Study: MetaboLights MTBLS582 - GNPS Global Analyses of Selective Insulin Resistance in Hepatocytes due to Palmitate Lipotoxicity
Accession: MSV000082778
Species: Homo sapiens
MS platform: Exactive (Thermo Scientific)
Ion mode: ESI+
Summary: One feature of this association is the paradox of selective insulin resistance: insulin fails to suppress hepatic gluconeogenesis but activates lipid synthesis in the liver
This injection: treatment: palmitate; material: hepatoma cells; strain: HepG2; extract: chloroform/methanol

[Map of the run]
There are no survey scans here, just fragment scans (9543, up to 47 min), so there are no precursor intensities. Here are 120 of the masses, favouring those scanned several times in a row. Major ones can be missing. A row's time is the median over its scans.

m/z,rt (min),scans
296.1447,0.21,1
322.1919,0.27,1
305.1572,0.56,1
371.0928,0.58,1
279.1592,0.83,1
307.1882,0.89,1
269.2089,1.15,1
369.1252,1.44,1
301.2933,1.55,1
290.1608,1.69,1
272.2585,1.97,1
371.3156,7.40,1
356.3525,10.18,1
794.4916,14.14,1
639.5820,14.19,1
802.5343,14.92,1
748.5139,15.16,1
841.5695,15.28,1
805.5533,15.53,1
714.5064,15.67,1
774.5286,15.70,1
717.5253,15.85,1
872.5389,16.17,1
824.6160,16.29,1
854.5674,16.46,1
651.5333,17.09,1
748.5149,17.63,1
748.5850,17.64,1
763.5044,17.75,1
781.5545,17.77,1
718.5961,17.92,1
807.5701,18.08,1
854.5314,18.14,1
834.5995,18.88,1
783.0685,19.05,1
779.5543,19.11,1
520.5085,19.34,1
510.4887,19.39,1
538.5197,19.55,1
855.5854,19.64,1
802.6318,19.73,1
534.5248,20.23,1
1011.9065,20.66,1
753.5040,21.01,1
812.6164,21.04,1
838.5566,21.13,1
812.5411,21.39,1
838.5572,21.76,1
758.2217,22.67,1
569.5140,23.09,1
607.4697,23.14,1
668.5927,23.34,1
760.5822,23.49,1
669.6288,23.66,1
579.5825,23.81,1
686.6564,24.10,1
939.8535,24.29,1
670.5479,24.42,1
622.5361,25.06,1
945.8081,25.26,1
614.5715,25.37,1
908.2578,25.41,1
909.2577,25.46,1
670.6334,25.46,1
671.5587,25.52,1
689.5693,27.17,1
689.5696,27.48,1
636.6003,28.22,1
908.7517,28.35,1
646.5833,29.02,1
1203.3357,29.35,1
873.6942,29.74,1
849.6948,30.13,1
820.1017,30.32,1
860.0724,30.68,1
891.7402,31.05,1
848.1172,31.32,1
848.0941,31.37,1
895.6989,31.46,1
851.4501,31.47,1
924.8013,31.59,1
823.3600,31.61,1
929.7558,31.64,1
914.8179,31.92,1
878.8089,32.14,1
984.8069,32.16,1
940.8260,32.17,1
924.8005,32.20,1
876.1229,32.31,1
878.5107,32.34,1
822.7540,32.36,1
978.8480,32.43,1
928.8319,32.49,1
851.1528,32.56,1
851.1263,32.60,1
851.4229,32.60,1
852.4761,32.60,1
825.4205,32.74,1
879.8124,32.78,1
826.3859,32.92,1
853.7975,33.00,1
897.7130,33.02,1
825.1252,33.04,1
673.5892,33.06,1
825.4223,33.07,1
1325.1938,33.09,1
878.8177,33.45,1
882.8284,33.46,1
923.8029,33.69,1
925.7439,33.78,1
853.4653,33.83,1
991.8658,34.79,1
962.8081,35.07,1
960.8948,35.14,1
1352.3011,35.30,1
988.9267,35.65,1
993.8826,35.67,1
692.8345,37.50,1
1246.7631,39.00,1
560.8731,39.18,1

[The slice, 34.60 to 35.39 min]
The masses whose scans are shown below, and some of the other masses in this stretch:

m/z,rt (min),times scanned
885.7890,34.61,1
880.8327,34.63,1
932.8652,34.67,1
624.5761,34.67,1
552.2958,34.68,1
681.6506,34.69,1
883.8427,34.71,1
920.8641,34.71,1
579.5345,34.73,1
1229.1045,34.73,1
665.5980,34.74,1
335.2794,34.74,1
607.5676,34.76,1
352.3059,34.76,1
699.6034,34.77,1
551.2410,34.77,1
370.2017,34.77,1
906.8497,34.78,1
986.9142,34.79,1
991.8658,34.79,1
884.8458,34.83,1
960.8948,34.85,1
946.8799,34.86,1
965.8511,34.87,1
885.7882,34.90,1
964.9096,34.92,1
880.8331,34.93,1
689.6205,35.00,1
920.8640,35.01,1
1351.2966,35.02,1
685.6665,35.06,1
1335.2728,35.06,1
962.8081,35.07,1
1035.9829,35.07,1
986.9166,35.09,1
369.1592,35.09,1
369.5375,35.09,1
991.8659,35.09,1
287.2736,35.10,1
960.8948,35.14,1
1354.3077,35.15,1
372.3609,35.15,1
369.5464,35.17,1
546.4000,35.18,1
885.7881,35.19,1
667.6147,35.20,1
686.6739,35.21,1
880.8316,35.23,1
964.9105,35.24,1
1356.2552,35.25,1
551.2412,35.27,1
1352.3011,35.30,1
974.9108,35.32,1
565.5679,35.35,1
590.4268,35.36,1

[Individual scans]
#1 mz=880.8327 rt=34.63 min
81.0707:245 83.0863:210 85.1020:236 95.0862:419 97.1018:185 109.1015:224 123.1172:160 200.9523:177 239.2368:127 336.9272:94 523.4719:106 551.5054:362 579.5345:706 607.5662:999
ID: Fragment formulas: 551.5054 C35H67O4+, 95.0862 C7H11+, 85.1020 C6H13+, 81.0707 C6H9+. Level 3: TG 52:0 | C55H106O6 | [M+NH4]+.

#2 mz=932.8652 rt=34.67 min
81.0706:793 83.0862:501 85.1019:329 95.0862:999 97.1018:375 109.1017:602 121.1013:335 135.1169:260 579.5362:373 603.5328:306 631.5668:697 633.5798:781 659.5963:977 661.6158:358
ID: Fragment formulas: 95.0862 C7H11+, 81.0706 C6H9+. Lipid: TG 56:2 (C59H110O6, [M+NH4]+). Sum composition; the individual chains are not resolved.

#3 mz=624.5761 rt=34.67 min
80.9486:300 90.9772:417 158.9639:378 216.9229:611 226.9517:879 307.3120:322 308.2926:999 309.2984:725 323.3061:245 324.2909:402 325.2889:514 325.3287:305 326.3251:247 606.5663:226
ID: Composition C38H75N2O4+; not identified further. What was isolated is the M+1 isotope of that ion.

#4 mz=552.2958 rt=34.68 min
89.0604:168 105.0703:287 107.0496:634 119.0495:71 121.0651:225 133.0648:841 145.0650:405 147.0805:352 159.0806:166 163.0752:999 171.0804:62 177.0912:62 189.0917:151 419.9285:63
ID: Small ions: 145.0650 C10H9O+, 121.0651 C8H9O+, 107.0496 C7H7O+, 105.0703 C8H9+, 89.0604 C4H9O2+. No confident formula. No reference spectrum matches.

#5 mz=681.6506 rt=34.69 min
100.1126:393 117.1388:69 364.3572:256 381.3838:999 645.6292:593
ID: Assigned product ions: 117.1388 C6H17N2+, 100.1126 C6H14N+. Composition C42H85N2O4+; not identified further.

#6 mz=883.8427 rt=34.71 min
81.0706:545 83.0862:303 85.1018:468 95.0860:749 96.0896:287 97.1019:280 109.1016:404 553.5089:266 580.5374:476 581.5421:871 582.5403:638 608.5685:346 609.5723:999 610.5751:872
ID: Small ions: 109.1016 C8H13+, 95.0860 C7H11+, 85.1018 C6H13+, 83.0862 C6H11+, 81.0706 C6H9+. No confident formula. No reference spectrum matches.

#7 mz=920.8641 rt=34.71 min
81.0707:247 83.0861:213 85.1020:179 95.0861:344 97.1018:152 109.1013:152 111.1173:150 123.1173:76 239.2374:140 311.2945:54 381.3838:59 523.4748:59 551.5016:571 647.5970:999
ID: Lipid: TG 55:1 (C58H110O6, [M+NH4]+).

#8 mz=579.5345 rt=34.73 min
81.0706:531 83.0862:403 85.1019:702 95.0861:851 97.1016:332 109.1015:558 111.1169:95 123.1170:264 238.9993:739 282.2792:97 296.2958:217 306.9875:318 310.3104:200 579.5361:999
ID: Fragments: 109.1015 C8H13+, 97.1016 C7H13+, 95.0861 C7H11+, 85.1019 C6H13+, 83.0862 C6H11+, 81.0706 C6H9+. Ion C37H71O4+, likely [M+H-H2O]+ of C37H72O5; structure open. Confidence 0.82.

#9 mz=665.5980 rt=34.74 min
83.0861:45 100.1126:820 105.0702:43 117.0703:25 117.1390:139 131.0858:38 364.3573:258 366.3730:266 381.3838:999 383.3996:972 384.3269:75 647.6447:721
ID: Small ions: 117.1390 C6H17N2+, 100.1126 C6H14N+. No confident formula. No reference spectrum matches.

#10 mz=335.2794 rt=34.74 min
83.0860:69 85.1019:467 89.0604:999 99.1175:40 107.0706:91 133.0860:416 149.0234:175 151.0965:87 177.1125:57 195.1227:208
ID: Composition C18H39O5+; not identified further. Confidence 1.00.

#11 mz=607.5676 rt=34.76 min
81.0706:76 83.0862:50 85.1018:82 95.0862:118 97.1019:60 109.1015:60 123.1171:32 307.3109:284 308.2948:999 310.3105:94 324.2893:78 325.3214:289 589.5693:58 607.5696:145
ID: Ion formula probably C39H75O4+. Much of the strong signal is not assigned to this ion.

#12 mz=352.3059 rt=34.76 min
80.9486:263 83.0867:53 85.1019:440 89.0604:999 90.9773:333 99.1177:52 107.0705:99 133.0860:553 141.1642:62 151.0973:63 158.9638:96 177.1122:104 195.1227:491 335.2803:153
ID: Assigned ions: 335.2803 C18H39O5+, 195.1227 C8H19O5+, 85.1019 C6H13+. Ion C18H42NO5+, likely [M+NH4]+ of C18H38O5; structure open. Confidence 0.96. Class: Organooxygen compounds.
Chance of each structure for C18H38O5 [M+NH4]+: 2-[2-[2-(2-decoxyethoxy)ethoxy]ethoxy]ethanol, CCCCCCCCCCOCCOCCOCCOCCO 20%; 2-[2-[2-[2-(8-methylnonoxy)ethoxy]ethoxy]ethoxy]ethanol, CC(C)CCCCCCCOCCOCCOCCOCCO 5%; something else 75%

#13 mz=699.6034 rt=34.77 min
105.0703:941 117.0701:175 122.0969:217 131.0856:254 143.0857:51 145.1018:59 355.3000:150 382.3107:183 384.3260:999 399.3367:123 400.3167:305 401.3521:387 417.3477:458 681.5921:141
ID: Assigned ions: 131.0856 C10H11+, 105.0703 C8H9+. Ion formula probably C44H79N2O4+. Confidence 0.64.
Chance of each structure for C44H78N2O4 [M+H]+: CCCCCCC(O)CC=CCCCCCCCC(=O)NCc1cccc(CNC(=O)CCCCCCCCCCC(O)CCCCCC)c1 (in silico) 15%; something else 85%

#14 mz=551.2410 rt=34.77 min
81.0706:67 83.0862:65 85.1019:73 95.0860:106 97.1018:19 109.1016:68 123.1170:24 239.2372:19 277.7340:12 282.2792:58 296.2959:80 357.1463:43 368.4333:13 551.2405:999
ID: Small ions: 109.1016 C8H13+, 95.0860 C7H11+, 85.1019 C6H13+, 83.0862 C6H11+, 81.0706 C6H9+. No confident formula. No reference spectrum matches.

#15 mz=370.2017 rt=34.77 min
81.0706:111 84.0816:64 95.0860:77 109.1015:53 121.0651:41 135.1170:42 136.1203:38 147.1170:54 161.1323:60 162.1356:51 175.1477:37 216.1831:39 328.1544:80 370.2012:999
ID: Small ions: 147.1170 C11H15+, 109.1015 C8H13+, 95.0860 C7H11+, 84.0816 C5H10N+, 81.0706 C6H9+. No confident formula. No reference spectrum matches.

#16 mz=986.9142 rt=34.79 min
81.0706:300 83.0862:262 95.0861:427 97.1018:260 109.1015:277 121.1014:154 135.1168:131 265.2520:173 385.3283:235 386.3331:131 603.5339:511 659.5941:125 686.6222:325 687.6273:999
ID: Level 3: TG 60:3 | C63H116O6 | [M+NH4]+.

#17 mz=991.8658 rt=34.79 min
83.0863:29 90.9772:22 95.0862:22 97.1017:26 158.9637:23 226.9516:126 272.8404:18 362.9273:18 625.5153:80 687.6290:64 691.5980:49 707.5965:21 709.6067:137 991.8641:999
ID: Appears at about the same time as scan 16, and together they fit one molecule, C63H116O6, as [M+NH4]+ there and [M+Na]+ here. From this scan alone: Small ions: 97.1017 C7H13+, 95.0862 C7H11+, 83.0863 C6H11+. No confident formula. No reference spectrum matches.

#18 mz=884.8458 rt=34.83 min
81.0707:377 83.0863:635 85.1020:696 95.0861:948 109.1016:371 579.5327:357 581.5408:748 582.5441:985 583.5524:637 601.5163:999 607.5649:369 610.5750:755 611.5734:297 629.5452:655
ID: Small ions: 109.1016 C8H13+, 95.0861 C7H11+, 85.1020 C6H13+, 83.0863 C6H11+, 81.0707 C6H9+. No confident formula. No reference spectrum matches.

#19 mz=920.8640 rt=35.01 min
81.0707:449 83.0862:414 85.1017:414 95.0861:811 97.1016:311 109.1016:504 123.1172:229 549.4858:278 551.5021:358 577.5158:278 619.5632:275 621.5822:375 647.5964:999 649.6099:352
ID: Composition C58H114NO6+; not identified further. Confidence 0.99.

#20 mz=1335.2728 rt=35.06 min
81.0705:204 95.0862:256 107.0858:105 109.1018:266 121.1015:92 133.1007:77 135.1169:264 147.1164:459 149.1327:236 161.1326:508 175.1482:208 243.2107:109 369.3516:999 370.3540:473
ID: Small ions: 149.1327 C11H17+, 135.1169 C10H15+, 109.1018 C8H13+, 95.0862 C7H11+, 81.0705 C6H9+. No confident formula. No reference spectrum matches.

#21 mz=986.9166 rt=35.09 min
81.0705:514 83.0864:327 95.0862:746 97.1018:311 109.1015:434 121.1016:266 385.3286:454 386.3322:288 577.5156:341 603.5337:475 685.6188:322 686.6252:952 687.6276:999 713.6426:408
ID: Small ions: 109.1015 C8H13+, 97.1018 C7H13+, 95.0862 C7H11+, 83.0864 C6H11+, 81.0705 C6H9+. No confident formula. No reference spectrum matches.

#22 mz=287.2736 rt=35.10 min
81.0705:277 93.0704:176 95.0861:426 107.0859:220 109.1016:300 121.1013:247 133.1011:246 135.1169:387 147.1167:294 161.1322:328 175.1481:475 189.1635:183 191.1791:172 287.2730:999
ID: Composition C21H35+; not identified further. Confidence 0.99.

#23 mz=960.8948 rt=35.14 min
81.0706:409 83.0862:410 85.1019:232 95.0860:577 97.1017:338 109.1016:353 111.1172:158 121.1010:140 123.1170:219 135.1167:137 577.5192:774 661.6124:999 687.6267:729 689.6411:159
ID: Assigned product ions: 109.1016 C8H13+, 97.1017 C7H13+, 95.0860 C7H11+, 85.1019 C6H13+, 83.0862 C6H11+, 81.0706 C6H9+. Composition C61H118NO6+; not identified further. Confidence 1.00.

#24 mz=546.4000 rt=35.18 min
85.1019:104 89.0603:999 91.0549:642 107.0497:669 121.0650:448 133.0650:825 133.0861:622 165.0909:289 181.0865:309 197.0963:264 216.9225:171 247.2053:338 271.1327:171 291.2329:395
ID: Assigned ions: 291.2329 C19H31O2+, 181.0865 C10H13O3+, 133.0650 C9H9O+, 121.0650 C8H9O+, 107.0497 C7H7O+, 91.0549 C7H7+. Ion C29H56NO8+, likely [M+NH4]+ of C29H52O8; structure open. Confidence 0.98.
Chance of each structure for C29H52O8 [M+NH4]+: CCCCCCCCCc1ccc(OCCOCCOCCOCCOCCOCCOCCO)cc1 45%; CCCCCCCCCc1ccccc1OCCOCCOCCOCCOCCOCCOCCO 21%; something else 34%

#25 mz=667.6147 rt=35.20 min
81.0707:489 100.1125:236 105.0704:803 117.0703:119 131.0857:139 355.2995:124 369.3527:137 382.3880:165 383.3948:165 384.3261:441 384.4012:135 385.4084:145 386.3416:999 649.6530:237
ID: Small ions: 131.0857 C10H11+, 117.0703 C9H9+, 105.0704 C8H9+, 100.1125 C6H14N+, 81.0707 C6H9+. No confident formula. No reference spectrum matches.

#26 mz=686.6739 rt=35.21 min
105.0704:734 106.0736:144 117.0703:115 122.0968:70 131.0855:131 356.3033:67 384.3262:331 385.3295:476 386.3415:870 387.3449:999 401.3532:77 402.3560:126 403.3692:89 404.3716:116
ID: Small ions: 122.0968 C8H12N+, 117.0703 C9H9+, 105.0704 C8H9+. No confident formula. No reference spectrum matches.

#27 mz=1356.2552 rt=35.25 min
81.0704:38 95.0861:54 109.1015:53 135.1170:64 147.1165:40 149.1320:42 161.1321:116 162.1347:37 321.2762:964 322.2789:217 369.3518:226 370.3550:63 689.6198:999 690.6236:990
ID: Small ions: 135.1170 C10H15+, 109.1015 C8H13+, 95.0861 C7H11+. No confident formula. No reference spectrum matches.

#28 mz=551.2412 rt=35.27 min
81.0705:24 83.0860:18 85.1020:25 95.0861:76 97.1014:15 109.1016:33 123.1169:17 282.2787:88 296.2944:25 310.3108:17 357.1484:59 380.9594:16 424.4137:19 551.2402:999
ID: Small ions: 109.1016 C8H13+, 95.0861 C7H11+, 85.1020 C6H13+, 83.0860 C6H11+, 81.0705 C6H9+. No confident formula. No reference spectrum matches.

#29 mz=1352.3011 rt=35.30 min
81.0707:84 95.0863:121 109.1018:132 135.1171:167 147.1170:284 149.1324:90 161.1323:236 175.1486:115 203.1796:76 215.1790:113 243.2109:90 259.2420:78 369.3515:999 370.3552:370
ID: Small ions: 147.1170 C11H15+, 135.1171 C10H15+, 109.1018 C8H13+, 95.0863 C7H11+, 81.0707 C6H9+. No confident formula. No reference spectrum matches.

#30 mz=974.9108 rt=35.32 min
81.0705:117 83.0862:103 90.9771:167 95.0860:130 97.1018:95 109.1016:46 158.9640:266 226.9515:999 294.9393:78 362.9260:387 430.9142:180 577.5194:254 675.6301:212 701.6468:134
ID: Fragments: 701.6468 C46H85O4+, 675.6301 C44H83O4+. Level 3: TG 59:2 | C62H116O6 | [M+NH4]+. Sum composition; the individual chains are not resolved.

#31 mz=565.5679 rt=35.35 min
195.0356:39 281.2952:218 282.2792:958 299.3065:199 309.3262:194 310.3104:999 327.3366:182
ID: Composition C36H73N2O2+; not identified further.

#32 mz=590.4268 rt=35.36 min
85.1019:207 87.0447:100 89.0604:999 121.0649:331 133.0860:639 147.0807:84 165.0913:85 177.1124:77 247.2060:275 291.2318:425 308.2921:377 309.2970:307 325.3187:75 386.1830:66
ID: Fragment formulas: 247.2060 C17H27O+, 121.0649 C8H9O+, 85.1019 C6H13+. Tentatively CCCCCCCCCc1ccc(OCCOCCOCCOCCOCCOCCOCCOCCO)cc1 or a related isomer (C31H56O9, [M+NH4]+). Confidence 0.52. Class: Phenol ethers.
Chance of each structure for C31H56O9 [M+NH4]+: CCCCCCCCCc1ccc(OCCOCCOCCOCCOCCOCCOCCOCCO)cc1 15%; CCCCCCC(C)(C)c1ccc(OCCOCCOCCOCCOCCOCCOCCOCCO)cc1 15%; something else 70%

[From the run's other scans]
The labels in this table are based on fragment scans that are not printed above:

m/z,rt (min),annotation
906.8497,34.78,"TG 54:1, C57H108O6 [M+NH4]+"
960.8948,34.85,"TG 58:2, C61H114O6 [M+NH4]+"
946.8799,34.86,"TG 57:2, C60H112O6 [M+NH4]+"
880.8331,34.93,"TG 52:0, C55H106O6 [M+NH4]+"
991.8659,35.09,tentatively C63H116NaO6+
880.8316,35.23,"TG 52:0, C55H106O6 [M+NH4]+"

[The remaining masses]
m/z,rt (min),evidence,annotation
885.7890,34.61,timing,probably [M+Na]+ of the molecule that gives 880.8327 (TG 52:0)
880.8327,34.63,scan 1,"TG 52:0, C55H106O6 [M+NH4]+"
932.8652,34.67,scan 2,"TG 56:2, C59H110O6 [M+NH4]+"
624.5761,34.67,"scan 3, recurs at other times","perhaps an isotope peak of C38H75N2O4+ (perhaps background, or a peak's tail)"
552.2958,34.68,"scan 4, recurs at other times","unknown (perhaps background, or a peak's tail)"
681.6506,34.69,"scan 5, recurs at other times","probably C42H85N2O4+ (perhaps background, or a peak's tail)"
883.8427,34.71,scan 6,unknown
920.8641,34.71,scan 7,"TG 55:1, C58H110O6 [M+NH4]+"
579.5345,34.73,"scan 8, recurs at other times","probably C37H72O5 [M+H-H2O]+ (perhaps background, or a peak's tail)"
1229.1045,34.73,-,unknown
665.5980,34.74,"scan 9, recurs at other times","unknown (perhaps background, or a peak's tail)"
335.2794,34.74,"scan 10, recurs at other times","C18H39O5+ (perhaps background, or a peak's tail)"
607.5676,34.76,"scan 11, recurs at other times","tentatively C39H75O4+ (the spectrum may be mixed) (perhaps background, or a peak's tail)"
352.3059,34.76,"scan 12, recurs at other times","probably C18H38O5 [M+NH4]+ (perhaps background, or a peak's tail)"
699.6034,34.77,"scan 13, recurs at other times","tentatively C44H79N2O4+ (perhaps background, or a peak's tail)"
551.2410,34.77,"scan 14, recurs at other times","unknown (perhaps background, or a peak's tail)"
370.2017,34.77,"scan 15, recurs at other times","unknown (perhaps background, or a peak's tail)"
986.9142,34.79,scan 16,"TG 60:3, C63H116O6 [M+NH4]+"
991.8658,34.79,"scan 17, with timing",probably [M+Na]+ of the molecule that gives 986.9142 (TG 60:3)
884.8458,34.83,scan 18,unknown
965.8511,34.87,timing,probably [M+Na]+ of the molecule that gives 960.8948 (TG 58:2)
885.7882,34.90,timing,probably [M+Na]+ of the molecule that gives 880.8331 (TG 52:0)
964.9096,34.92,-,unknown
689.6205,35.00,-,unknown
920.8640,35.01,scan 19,C58H114NO6+
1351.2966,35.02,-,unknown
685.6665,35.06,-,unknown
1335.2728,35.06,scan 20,unknown
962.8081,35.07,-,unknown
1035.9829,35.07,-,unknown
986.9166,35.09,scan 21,unknown
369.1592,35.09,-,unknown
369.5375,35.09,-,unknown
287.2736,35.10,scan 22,C21H35+
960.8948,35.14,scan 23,C61H118NO6+
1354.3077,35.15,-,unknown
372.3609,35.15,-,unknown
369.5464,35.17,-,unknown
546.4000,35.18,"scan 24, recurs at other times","probably C29H52O8 [M+NH4]+ (perhaps background, or a peak's tail)"
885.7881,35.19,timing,probably [M+Na]+ of the molecule that gives 880.8316 (TG 52:0)
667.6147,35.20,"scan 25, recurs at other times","unknown (perhaps background, or a peak's tail)"
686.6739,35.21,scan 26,unknown
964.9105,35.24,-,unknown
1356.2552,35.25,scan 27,unknown
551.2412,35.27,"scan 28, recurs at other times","unknown (perhaps background, or a peak's tail)"
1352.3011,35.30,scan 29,unknown
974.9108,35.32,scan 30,"TG 59:2, C62H116O6 [M+NH4]+"
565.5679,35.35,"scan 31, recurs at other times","probably C36H73N2O2+ (perhaps background, or a peak's tail)"
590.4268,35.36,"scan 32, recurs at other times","tentatively CCCCCCCCCc1ccc(OCCOCCOCCOCCOCCOCCOCCOCCO)cc1 or an isomer, C31H56O9 [M+NH4]+, usually a lab contaminant (perhaps background, or a peak's tail)"

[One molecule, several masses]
- At 34.63 min, 2 masses probably come from one molecule, TG 52:0 (C55H106O6): 880.8327 [M+NH4]+ and 885.7890 [M+Na]+.
- At 34.79 min, 2 masses probably come from one molecule, TG 60:3 (C63H116O6): 986.9142 [M+NH4]+ and 991.8658 [M+Na]+.
- At 34.85 min, 2 masses probably come from one molecule, TG 58:2 (C61H114O6): 960.8948 [M+NH4]+ and 965.8511 [M+Na]+.
- At 34.93 min, 2 masses probably come from one molecule, TG 52:0 (C55H106O6): 880.8331 [M+NH4]+ and 885.7882 [M+Na]+.
- At 35.23 min, 2 masses probably come from one molecule, TG 52:0 (C55H106O6): 880.8316 [M+NH4]+ and 885.7881 [M+Na]+.